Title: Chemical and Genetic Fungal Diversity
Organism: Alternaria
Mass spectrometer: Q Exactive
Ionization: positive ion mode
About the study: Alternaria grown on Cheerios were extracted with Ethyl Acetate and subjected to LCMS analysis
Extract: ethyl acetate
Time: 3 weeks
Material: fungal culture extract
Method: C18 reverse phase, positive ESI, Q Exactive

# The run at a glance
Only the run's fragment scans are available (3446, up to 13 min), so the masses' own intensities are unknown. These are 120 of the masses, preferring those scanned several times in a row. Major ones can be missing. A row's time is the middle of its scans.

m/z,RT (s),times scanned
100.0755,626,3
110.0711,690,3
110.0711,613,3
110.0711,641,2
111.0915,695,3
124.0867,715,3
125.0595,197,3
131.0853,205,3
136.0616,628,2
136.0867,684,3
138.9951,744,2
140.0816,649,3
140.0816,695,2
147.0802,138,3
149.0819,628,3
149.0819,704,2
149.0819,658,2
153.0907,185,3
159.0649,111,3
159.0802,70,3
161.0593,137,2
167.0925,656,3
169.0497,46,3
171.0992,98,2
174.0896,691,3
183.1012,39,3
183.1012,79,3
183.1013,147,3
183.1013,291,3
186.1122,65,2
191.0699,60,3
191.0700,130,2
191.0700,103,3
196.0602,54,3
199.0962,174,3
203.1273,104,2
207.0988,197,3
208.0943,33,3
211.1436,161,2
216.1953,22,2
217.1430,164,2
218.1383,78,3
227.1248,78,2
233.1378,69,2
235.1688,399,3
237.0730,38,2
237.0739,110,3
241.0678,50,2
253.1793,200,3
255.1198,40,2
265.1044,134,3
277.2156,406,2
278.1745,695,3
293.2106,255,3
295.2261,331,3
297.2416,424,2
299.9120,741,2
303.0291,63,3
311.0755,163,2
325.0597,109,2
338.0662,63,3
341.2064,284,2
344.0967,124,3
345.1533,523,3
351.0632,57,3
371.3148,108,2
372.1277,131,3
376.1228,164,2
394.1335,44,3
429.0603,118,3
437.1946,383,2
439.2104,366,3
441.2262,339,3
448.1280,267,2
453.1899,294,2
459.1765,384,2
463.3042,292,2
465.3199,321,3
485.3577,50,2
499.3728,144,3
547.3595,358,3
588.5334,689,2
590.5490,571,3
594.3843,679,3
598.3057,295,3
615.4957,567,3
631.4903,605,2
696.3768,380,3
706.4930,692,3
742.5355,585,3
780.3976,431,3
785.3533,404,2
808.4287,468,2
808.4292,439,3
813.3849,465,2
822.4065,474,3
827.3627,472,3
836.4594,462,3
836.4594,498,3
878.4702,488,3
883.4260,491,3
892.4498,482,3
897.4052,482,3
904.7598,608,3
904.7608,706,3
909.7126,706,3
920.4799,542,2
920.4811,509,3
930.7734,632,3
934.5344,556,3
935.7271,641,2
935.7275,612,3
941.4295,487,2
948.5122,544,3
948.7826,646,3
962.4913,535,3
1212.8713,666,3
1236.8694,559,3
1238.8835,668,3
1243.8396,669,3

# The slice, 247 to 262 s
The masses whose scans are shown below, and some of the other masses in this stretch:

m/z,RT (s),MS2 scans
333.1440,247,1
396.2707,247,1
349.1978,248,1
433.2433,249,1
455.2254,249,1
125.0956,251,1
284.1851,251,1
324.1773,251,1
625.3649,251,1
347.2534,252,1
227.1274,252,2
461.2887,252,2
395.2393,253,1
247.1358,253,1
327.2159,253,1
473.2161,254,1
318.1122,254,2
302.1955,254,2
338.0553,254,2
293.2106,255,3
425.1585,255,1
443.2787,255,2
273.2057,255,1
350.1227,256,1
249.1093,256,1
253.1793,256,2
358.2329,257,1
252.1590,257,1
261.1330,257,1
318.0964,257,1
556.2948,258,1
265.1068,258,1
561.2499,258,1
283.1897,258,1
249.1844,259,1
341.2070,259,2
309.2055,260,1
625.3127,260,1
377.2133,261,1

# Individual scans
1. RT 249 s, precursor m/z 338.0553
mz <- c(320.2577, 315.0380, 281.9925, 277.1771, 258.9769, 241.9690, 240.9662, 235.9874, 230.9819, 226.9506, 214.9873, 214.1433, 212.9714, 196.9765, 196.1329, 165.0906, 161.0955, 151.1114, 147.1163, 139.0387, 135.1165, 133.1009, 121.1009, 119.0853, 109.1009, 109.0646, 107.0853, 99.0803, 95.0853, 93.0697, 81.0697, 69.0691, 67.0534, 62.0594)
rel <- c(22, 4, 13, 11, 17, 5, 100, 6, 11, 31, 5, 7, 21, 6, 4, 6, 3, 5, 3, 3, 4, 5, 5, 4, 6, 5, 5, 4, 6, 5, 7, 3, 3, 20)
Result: Reads as inorganic or metal-containing ion.

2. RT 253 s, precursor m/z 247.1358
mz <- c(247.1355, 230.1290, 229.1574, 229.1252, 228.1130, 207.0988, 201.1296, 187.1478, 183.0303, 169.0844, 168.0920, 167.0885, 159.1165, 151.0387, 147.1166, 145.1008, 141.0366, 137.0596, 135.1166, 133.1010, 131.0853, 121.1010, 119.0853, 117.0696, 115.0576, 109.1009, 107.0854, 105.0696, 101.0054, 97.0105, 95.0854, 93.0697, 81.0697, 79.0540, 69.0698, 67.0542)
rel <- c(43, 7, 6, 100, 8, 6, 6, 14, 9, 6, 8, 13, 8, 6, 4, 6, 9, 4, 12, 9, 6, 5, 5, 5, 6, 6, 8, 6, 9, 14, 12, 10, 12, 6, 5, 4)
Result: Best ion formula, uncertain: C12H23O3S+.
Annotated peaks:
247.1355 precursor
229.1252 C12H21O2S+ loss of H2O
201.1296 C11H21OS+ loss of CH2O2
167.0885 C10H15S+
159.1165 C12H15+
147.1166 C11H15+
145.1008 C11H13+
135.1166 C10H15+
133.1010 C10H13+
131.0853 C10H11+
121.1010 C9H13+
119.0853 C9H11+
117.0696 C9H9+
115.0576 C6H11S+ loss of C6H12O3
109.1009 C8H13+ loss of C4H10O3S
107.0854 C8H11+
105.0696 C8H9+
101.0054 C4H5OS+ loss of C8H18O2
97.0105 C5H5S+
95.0854 C7H11+ loss of C5H12O3S
93.0697 C7H9+
81.0697 C6H9+ loss of C6H14O3S
79.0540 C6H7+
69.0698 C5H9+ loss of C7H14O3S
67.0542 C5H7+ loss of C7H16O3S

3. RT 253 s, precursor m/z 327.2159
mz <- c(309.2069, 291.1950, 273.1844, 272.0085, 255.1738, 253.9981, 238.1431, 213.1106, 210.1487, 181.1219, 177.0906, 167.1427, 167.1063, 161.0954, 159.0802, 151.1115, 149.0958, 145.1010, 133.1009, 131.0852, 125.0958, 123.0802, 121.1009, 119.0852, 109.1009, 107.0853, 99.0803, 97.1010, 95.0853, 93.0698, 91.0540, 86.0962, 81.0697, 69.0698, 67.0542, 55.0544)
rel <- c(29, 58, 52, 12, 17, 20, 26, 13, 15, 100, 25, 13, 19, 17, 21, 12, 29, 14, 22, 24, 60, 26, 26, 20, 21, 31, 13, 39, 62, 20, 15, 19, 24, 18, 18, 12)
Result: Mass differences fit 2 H2O to 291.1950, 3 H2O to 273.1844. By mass alone: 167.1427 C11H19O+, 151.1115 C10H15O+, 149.0958 C10H13O+, 133.1009 C10H13+, 125.0958 C8H13O+, 123.0802 C8H11O+, 121.1009 C9H13+, 119.0852 C9H11+, 109.1009 C8H13+, 107.0853 C8H11+, 99.0803 C6H11O+, 97.1010 C7H13+, 95.0853 C7H11+, 93.0698 C7H9+, 91.0540 C7H7+, 86.0962 C5H12N+, 81.0697 C6H9+, 69.0698 C5H9+, 67.0542 C5H7+, 55.0544 C4H7+. Often a marker: 86.0962 (leucine or isoleucine immonium); isomers are possible.

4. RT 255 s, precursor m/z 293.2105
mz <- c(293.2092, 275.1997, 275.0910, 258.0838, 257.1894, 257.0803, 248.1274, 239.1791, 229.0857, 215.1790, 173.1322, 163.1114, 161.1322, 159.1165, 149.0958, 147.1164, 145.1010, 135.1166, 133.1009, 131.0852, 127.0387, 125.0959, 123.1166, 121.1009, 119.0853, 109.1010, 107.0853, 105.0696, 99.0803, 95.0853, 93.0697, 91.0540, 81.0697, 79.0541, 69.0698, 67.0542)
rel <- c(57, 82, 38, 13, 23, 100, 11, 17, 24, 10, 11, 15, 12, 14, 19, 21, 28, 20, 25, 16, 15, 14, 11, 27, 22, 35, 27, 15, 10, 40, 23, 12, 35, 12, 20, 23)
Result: Ion formula C18H29O3+; adduct and structure open.
Annotated peaks:
293.2092 precursor
275.1997 C18H27O2+ loss of H2O
257.1894 C18H25O+ loss of 2 H2O
239.1791 C18H23+ loss of 3 H2O
215.1790 C16H23+ loss of C2H6O3
173.1322 C13H17+ loss of C5H12O3
163.1114 C11H15O+ loss of C7H14O2
161.1322 C12H17+ loss of C6H12O3
159.1165 C12H15+ loss of C6H14O3
149.0958 C10H13O+ loss of C8H16O2
147.1164 C11H15+ loss of C7H14O3
145.1010 C11H13+ loss of C7H16O3
135.1166 C10H15+ loss of C8H14O3
133.1009 C10H13+ loss of C8H16O3
131.0852 C10H11+ loss of C8H18O3
127.0387 C6H7O3+ loss of C12H22
125.0959 C8H13O+ loss of C10H16O2
123.1166 C9H15+ loss of C9H14O3
121.1009 C9H13+ loss of C9H16O3
119.0853 C9H11+ loss of C9H18O3
109.1010 C8H13+ loss of C10H16O3
107.0853 C8H11+ loss of C10H18O3
105.0696 C8H9+ loss of C10H20O3
99.0803 C6H11O+ loss of C12H18O2
95.0853 C7H11+ loss of C11H18O3
93.0697 C7H9+
91.0540 C7H7+
81.0697 C6H9+
79.0541 C6H7+
69.0698 C5H9+
67.0542 C5H7+

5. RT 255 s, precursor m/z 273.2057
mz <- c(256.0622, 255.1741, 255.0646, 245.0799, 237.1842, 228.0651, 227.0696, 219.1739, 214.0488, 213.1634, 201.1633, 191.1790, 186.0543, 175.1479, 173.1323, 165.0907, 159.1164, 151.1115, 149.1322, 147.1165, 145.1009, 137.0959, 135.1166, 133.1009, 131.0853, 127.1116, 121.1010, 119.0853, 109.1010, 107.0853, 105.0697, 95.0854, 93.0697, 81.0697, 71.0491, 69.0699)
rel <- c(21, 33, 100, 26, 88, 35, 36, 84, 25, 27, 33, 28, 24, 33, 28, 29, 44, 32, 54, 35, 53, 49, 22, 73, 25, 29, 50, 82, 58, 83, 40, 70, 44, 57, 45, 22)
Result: C15H29O4+; most likely C15H28O4 as [M+H]+. No structure assigned.
Annotated peaks:
237.1842 C15H25O2+ loss of 2 H2O
219.1739 C15H23O+ loss of 3 H2O
201.1633 C15H21+
191.1790 C14H23+
175.1479 C13H19+
173.1323 C13H17+
159.1164 C12H15+
149.1322 C11H17+
147.1165 C11H15+
145.1009 C11H13+
137.0959 C9H13O+
135.1166 C10H15+
133.1009 C10H13+
131.0853 C10H11+
127.1116 C8H15O+ loss of C7H14O3
121.1010 C9H13+
119.0853 C9H11+
109.1010 C8H13+ loss of C7H16O4
107.0853 C8H11+
105.0697 C8H9+
95.0854 C7H11+ loss of C8H18O4
93.0697 C7H9+
81.0697 C6H9+ loss of C9H20O4
71.0491 C4H7O+
69.0699 C5H9+

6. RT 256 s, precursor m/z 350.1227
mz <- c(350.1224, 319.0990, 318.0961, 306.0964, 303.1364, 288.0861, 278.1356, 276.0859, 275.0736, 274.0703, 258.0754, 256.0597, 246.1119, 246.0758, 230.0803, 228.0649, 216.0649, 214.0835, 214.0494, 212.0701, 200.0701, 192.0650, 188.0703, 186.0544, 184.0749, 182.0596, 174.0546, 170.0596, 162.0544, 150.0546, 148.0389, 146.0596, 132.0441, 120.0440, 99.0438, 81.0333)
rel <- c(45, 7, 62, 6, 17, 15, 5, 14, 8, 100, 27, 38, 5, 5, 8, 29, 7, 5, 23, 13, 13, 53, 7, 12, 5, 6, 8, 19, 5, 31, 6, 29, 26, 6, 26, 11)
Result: C17H20NO7+; most likely C17H19NO7 as [M+H]+. No structure assigned.
Annotated peaks:
350.1224 precursor
318.0961 C16H16NO6+ loss of CH4O
306.0964 C15H16NO6+ loss of C2H4O
288.0861 C15H14NO5+ loss of C2H6O2
276.0859 C14H14NO5+ loss of C3H6O2
274.0703 C14H12NO5+ loss of C3H8O2
258.0754 C14H12NO4+ loss of C3H8O3
256.0597 C14H10NO4+
246.1119 C14H16NO3+ loss of C3H4O4
246.0758 C13H12NO4+ loss of C4H8O3
230.0803 C13H12NO3+ loss of C4H8O4
228.0649 C13H10NO3+ loss of C4H10O4
216.0649 C12H10NO3+ loss of C5H10O4
214.0494 C12H8NO3+ loss of C5H12O4
212.0701 C13H10NO2+ loss of C4H10O5
200.0701 C12H10NO2+ loss of C5H10O5
192.0650 C10H10NO3+ loss of C7H10O4
188.0703 C11H10NO2+ loss of C6H10O5
186.0544 C11H8NO2+ loss of C6H12O5
184.0749 C12H10NO+ loss of C5H10O6
182.0596 C12H8NO+ loss of C5H12O6
174.0546 C10H8NO2+ loss of C7H12O5
170.0596 C11H8NO+ loss of C6H12O6
162.0544 C9H8NO2+ loss of C8H12O5
150.0546 C8H8NO2+
148.0389 C8H6NO2+
146.0596 C9H8NO+
132.0441 C8H6NO+
120.0440 C7H6NO+
99.0438 C5H7O2+
81.0333 C5H5O+

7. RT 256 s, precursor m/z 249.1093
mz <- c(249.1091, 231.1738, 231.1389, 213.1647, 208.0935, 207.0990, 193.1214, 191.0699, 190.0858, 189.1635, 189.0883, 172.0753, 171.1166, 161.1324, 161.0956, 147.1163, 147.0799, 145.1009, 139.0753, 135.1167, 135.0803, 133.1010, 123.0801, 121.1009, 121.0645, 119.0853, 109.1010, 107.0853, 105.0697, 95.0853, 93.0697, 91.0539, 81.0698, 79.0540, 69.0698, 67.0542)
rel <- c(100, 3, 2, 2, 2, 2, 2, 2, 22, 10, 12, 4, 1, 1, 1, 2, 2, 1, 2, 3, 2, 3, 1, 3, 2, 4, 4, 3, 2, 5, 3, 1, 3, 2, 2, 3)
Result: C12H18NaO4+; most likely C12H18O4 as [M+Na]+. No structure assigned. This ion alone may not settle the call.
Annotated peaks:
249.1091 precursor
207.0990 C10H16NaO3+ loss of C2H2O
189.0883 C10H14NaO2+ loss of C2H4O2
161.0956 C11H13O+
147.1163 C11H15+ loss of CH3NaO4
147.0799 C10H11O+
145.1009 C11H13+
139.0753 C8H11O2+ loss of C4H7NaO2
135.1167 C10H15+ loss of C2H3NaO4
135.0803 C9H11O+ loss of C3H7NaO3
133.1010 C10H13+ loss of C2H5NaO4
123.0801 C8H11O+ loss of C4H7NaO3
121.1009 C9H13+ loss of C3H5NaO4
121.0645 C8H9O+ loss of C4H9NaO3
119.0853 C9H11+ loss of C3H7NaO4
109.1010 C8H13+ loss of C4H5NaO4
107.0853 C8H11+ loss of C4H7NaO4
105.0697 C8H9+ loss of C4H9NaO4
95.0853 C7H11+ loss of C5H7NaO4
93.0697 C7H9+ loss of C5H9NaO4
91.0539 C7H7+ loss of C5H11NaO4
81.0698 C6H9+ loss of C6H9NaO4
79.0540 C6H7+ loss of C6H11NaO4
69.0698 C5H9+ loss of C7H9NaO4
67.0542 C5H7+ loss of C7H11NaO4

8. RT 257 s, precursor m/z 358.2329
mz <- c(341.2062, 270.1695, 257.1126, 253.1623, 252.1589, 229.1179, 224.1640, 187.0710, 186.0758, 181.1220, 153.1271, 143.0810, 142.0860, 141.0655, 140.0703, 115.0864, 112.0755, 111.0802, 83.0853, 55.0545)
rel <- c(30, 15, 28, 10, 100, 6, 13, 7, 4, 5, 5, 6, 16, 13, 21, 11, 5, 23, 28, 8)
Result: C17H32N3O5+; most likely C17H28N2O5 as [M+NH4]+. No structure assigned.
Annotated peaks:
341.2062 C17H29N2O5+ loss of NH3
270.1695 C14H24NO4+ loss of C3H8N2O
257.1126 C11H17N2O5+ loss of C6H15N
252.1589 C14H22NO3+ loss of C3H10N2O2
229.1179 C10H17N2O4+ loss of C7H15NO
224.1640 C13H22NO2+ loss of C4H10N2O3
187.0710 C7H11N2O4+ loss of C10H21NO
186.0758 C8H12NO4+ loss of C9H20N2O
181.1220 C11H17O2+ loss of C6H15N3O3
153.1271 C10H17O+
143.0810 C6H11N2O2+
142.0860 C7H12NO2+
141.0655 C6H9N2O2+
140.0703 C7H10NO2+
115.0864 C5H11N2O+
112.0755 C6H10NO+
111.0802 C7H11O+
83.0853 C6H11+
55.0545 C4H7+

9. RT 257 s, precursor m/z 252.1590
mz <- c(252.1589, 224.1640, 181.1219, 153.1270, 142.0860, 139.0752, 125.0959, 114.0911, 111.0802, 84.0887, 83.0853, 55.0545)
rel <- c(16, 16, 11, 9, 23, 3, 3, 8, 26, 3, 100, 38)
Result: Ion formula C14H22NO3+; adduct and structure open.
Annotated peaks:
252.1589 precursor
224.1640 C13H22NO2+ loss of CO
181.1219 C11H17O2+ loss of C3H5NO
153.1270 C10H17O+ loss of C4H5NO2
142.0860 C7H12NO2+ loss of C7H10O
114.0911 C6H12NO+ loss of C8H10O2
111.0802 C7H11O+ loss of C7H11NO2
83.0853 C6H11+ loss of C8H11NO3
55.0545 C4H7+ loss of C10H15NO3

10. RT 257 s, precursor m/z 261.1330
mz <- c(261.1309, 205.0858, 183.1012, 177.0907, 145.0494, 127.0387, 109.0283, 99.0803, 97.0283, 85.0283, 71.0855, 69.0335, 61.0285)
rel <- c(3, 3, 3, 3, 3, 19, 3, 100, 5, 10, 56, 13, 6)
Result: Ion formula C12H21O6+; adduct and structure open.
Annotated peaks:
261.1309 precursor
127.0387 C6H7O3+ loss of C6H14O3
99.0803 C6H11O+ loss of C6H10O5
97.0283 C5H5O2+ loss of C7H16O4
85.0283 C4H5O2+ loss of C8H16O4
71.0855 C5H11+ loss of C7H10O6
69.0335 C4H5O+ loss of C8H16O5
61.0285 C2H5O2+

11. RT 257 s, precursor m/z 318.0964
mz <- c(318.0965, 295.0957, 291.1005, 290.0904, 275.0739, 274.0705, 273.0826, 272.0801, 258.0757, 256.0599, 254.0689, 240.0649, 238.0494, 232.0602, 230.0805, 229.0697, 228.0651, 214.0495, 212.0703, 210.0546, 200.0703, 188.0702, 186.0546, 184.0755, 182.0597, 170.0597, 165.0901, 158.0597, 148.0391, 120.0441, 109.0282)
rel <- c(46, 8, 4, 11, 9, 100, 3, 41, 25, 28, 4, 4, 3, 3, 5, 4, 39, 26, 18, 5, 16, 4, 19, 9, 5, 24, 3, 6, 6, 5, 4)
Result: C16H16NO6+; most likely C16H15NO6 as [M+H]+. No structure assigned. This scan alone may not settle the call.
Annotated peaks:
318.0965 precursor
274.0705 C14H12NO5+ loss of C2H4O
258.0757 C14H12NO4+ loss of C2H4O2
256.0599 C14H10NO4+ loss of C2H6O2
230.0805 C13H12NO3+ loss of C3H4O3
228.0651 C13H10NO3+ loss of C3H6O3
214.0495 C12H8NO3+ loss of C4H8O3
212.0703 C13H10NO2+ loss of C3H6O4
210.0546 C13H8NO2+ loss of C3H8O4
200.0703 C12H10NO2+ loss of C4H6O4
188.0702 C11H10NO2+ loss of C5H6O4
186.0546 C11H8NO2+ loss of C5H8O4
184.0755 C12H10NO+ loss of C4H6O5
182.0597 C12H8NO+ loss of C4H8O5
170.0597 C11H8NO+ loss of C5H8O5
158.0597 C10H8NO+ loss of C6H8O5
148.0391 C8H6NO2+ loss of C8H10O4
120.0441 C7H6NO+ loss of C9H10O5

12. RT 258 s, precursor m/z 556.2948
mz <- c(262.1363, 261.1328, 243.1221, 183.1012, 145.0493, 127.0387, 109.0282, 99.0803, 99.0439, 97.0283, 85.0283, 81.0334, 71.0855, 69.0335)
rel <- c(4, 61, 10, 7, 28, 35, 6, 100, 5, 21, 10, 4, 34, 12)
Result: C24H46NO13+; most likely C24H42O13 as [M+NH4]+. No structure assigned.
Ranked candidates for C24H42O13 [M+NH4]+:
CCC(C)CC(=O)OC1C(CO)OC(OC2(CO)OC(CO)C(O)C2O)C(OC(=O)CC(C)CC)C1O, p=8%
CCCCCC(=O)OC1C(O)OC(COC2OC(CO)C(OC(=O)CCCCC)C(O)C2O)C(O)C1O, p=4%
CCCCCC(=O)OCC1OC(OC2OC(COC(=O)CCCCC)C(O)C(O)C2O)C(O)C(O)C1O, p=4%
CCCCCC(=O)OC1C(O)C(O)OC(COC2OC(CO)C(O)C(OC(=O)CCCCC)C2O)C1O, p=3%
not listed, p=81%
Annotated peaks:
261.1328 C12H21O6+
243.1221 C12H19O5+
183.1012 C10H15O3+
145.0493 C6H9O4+
127.0387 C6H7O3+
109.0282 C6H5O2+
99.0803 C6H11O+
99.0439 C5H7O2+
97.0283 C5H5O2+
85.0283 C4H5O2+
81.0334 C5H5O+
71.0855 C5H11+
69.0335 C4H5O+

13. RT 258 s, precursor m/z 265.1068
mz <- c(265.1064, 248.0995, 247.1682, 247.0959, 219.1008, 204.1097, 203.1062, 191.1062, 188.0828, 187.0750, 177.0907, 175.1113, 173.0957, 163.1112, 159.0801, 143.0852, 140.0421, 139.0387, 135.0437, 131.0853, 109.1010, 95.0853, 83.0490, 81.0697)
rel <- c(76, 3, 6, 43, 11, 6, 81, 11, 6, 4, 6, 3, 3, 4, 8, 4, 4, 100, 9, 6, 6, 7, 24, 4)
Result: Ion formula C14H17O5+; adduct and structure open.
Annotated peaks:
265.1064 precursor
247.0959 C14H15O4+ loss of H2O
219.1008 C13H15O3+ loss of CH2O2
203.1062 C13H15O2+ loss of CH2O3
191.1062 C12H15O2+ loss of C2H2O3
177.0907 C11H13O2+ loss of C3H4O3
163.1112 C11H15O+ loss of C3H2O4
159.0801 C11H11O+ loss of C3H6O4
139.0387 C7H7O3+ loss of C7H10O2
135.0437 C8H7O2+ loss of C6H10O3
131.0853 C10H11+ loss of C4H6O5
109.1010 C8H13+ loss of C6H4O5
95.0853 C7H11+ loss of C7H6O5
83.0490 C5H7O+ loss of C9H10O4
81.0697 C6H9+ loss of C8H8O5

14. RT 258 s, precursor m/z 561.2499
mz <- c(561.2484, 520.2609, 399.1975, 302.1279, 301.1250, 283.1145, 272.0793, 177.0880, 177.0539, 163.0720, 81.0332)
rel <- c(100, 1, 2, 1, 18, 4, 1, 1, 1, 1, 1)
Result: Appears at about the same time as scan 12, and the two masses fit one molecule, C24H42O13, as [M+NH4]+ there and [M+Na]+ here. So this ion is probably C24H42NaO13+.
Ranked candidates for C24H42O13 [M+Na]+:
CC(O)C(C)C(=O)OCC1OC(OC2OC(COC(=O)C(C)C(C)O)C(C)C(O)C2O)C(O)C(O)C1C, p=12%
CCCCCC(=O)OCC1OC(OC2OC(COC(=O)CCCCC)C(O)C(O)C2O)C(O)C(O)C1O, p=4%
CCCCCC(=O)OC1C(O)OC(COC2OC(CO)C(OC(=O)CCCCC)C(O)C2O)C(O)C1O, p=4%
not listed, p=80%
Annotated peaks:
561.2484 precursor
399.1975 C18H32NaO8+ loss of C6H10O5
301.1250 C12H22NaO7+
283.1145 C12H20NaO6+
177.0539 C10H9O3+
163.0720 C8H12NaO2+
81.0332 C5H5O+

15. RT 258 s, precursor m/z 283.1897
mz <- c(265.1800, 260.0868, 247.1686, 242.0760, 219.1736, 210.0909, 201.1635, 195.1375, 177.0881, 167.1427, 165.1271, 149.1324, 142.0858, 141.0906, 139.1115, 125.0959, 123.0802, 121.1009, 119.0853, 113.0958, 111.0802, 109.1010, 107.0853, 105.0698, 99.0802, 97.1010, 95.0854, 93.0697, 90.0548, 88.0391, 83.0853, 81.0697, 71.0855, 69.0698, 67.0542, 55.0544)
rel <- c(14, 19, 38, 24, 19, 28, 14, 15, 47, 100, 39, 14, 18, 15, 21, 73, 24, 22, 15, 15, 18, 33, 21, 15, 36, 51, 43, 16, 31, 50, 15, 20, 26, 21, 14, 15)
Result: C16H27O4+; most likely C16H26O4 as [M+H]+. No structure assigned.
Annotated peaks:
265.1800 C16H25O3+ loss of H2O
247.1686 C16H23O2+ loss of 2 H2O
219.1736 C15H23O+ loss of CH2O2 + H2O
201.1635 C15H21+
195.1375 C12H19O2+ loss of C4H8O2
167.1427 C11H19O+ loss of C5H8O3
165.1271 C11H17O+ loss of C5H10O3
149.1324 C11H17+ loss of C5H10O4
141.0906 C8H13O2+ loss of C8H14O2
139.1115 C9H15O+ loss of C7H12O3
125.0959 C8H13O+ loss of C8H14O3
123.0802 C8H11O+ loss of C8H16O3
121.1009 C9H13+ loss of C7H14O4
119.0853 C9H11+ loss of C7H16O4
113.0958 C7H13O+ loss of C9H14O3
111.0802 C7H11O+ loss of C9H16O3
109.1010 C8H13+ loss of C8H14O4
107.0853 C8H11+ loss of C8H16O4
105.0698 C8H9+ loss of C8H18O4
99.0802 C6H11O+ loss of C10H16O3
97.1010 C7H13+ loss of C9H14O4
95.0854 C7H11+ loss of C9H16O4
93.0697 C7H9+ loss of C9H18O4
83.0853 C6H11+
81.0697 C6H9+
71.0855 C5H11+
69.0698 C5H9+
67.0542 C5H7+
55.0544 C4H7+

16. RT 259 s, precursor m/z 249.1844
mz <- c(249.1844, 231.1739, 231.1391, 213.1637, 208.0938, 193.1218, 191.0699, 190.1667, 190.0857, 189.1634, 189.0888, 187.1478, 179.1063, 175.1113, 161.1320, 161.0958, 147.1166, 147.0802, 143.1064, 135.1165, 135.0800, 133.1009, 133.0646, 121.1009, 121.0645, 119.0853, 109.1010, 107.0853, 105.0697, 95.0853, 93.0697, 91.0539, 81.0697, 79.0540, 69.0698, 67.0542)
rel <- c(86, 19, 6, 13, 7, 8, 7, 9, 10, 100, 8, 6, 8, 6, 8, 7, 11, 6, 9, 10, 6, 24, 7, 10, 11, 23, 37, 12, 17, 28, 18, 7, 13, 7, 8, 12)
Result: Ion formula C16H25O2+; adduct and structure open.
Annotated peaks:
249.1844 precursor
231.1739 C16H23O+ loss of H2O
213.1637 C16H21+ loss of 2 H2O
193.1218 C12H17O2+ loss of C4H8
189.1634 C14H21+ loss of C2H4O2
187.1478 C14H19+ loss of C2H6O2
179.1063 C11H15O2+ loss of C5H10
175.1113 C12H15O+ loss of C4H10O
161.1320 C12H17+ loss of C4H8O2
161.0958 C11H13O+ loss of C5H12O
147.1166 C11H15+ loss of C5H10O2
147.0802 C10H11O+ loss of C6H14O
143.1064 C8H15O2+ loss of C8H10
135.1165 C10H15+ loss of C6H10O2
135.0800 C9H11O+ loss of C7H14O
133.1009 C10H13+ loss of C6H12O2
133.0646 C9H9O+ loss of C7H16O
121.1009 C9H13+ loss of C7H12O2
121.0645 C8H9O+ loss of C8H16O
119.0853 C9H11+ loss of C7H14O2
109.1010 C8H13+ loss of C8H12O2
107.0853 C8H11+ loss of C8H14O2
105.0697 C8H9+ loss of C8H16O2
95.0853 C7H11+ loss of C9H14O2
93.0697 C7H9+ loss of C9H16O2
91.0539 C7H7+ loss of C9H18O2
81.0697 C6H9+ loss of C10H16O2
79.0540 C6H7+ loss of C10H18O2
69.0698 C5H9+ loss of C11H16O2
67.0542 C5H7+ loss of C11H18O2

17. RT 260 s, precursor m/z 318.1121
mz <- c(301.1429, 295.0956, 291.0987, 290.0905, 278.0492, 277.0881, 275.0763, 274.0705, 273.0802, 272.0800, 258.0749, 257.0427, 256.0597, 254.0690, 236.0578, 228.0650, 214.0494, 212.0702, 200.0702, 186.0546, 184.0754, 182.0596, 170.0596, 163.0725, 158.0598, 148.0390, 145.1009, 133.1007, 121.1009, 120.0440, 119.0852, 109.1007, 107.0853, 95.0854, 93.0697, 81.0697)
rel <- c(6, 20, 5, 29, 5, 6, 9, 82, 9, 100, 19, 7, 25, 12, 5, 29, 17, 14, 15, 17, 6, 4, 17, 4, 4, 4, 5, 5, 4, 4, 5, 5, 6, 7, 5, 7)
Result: By mass alone: 109.1007 C8H13+, 107.0853 C8H11+, 95.0854 C7H11+, 81.0697 C6H9+.

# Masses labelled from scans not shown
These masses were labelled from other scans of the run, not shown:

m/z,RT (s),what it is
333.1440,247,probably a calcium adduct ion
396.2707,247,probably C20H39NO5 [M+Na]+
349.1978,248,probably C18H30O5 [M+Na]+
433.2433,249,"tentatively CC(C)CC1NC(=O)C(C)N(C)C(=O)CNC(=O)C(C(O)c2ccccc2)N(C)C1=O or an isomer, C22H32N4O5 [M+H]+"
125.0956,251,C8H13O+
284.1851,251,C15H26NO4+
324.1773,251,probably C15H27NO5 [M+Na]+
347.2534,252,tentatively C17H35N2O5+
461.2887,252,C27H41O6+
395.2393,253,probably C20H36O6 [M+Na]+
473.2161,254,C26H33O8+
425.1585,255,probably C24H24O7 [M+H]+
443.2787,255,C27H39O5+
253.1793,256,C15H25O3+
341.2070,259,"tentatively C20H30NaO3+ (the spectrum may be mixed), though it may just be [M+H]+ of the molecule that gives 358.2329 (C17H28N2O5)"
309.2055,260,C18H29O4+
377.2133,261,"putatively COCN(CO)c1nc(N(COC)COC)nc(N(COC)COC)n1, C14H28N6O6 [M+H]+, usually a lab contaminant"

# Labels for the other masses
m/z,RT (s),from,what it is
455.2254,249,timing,probably [M+Na]+ of the molecule that gives 433.2433 (C22H32N4O5)
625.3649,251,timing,probably [2M+Na]+ of the molecule that gives 324.1773 (C15H27NO5)
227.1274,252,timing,probably [M+H]+ of the molecule that gives 249.1093 (C12H18O4)
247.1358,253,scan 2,tentatively C12H23O3S+
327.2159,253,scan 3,unknown
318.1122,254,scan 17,unknown
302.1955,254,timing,probably [M+H]+ of the molecule that gives 324.1773 (C15H27NO5)
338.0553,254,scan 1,probably an inorganic or metal-containing ion
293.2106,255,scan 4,C18H29O3+
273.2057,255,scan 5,probably C15H28O4 [M+H]+
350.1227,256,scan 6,probably C17H19NO7 [M+H]+
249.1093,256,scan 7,probably C12H18O4 [M+Na]+
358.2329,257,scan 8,probably C17H28N2O5 [M+NH4]+
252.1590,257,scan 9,C14H22NO3+
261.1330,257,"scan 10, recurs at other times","C12H21O6+ (perhaps background, or a peak's tail)"
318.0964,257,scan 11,probably C16H15NO6 [M+H]+
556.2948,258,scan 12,probably C24H42O13 [M+NH4]+
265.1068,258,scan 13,C14H17O5+
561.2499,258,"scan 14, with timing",probably [M+Na]+ of the molecule that gives 556.2948 (C24H42O13)
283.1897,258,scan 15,probably C16H26O4 [M+H]+
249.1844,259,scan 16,C16H25O2+
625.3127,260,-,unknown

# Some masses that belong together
- At 249 s, 2 masses probably come from one molecule, tentatively CC(C)CC1NC(=O)C(C)N(C)C(=O)CNC(=O)C(C(O)c2ccccc2)N(C)C1=O or an isomer (C22H32N4O5): 433.2433 [M+H]+ and 455.2254 [M+Na]+.
- At 251 s, 3 masses probably come from one molecule, C15H27NO5: 324.1773 [M+Na]+, 302.1955 [M+H]+ and 625.3649 [2M+Na]+.
- At 256 s, 2 masses probably come from one molecule, C12H18O4: 249.1093 [M+Na]+ and 227.1274 [M+H]+.
- At 258 s, 2 masses probably come from one molecule, C24H42O13: 556.2948 [M+NH4]+ and 561.2499 [M+Na]+.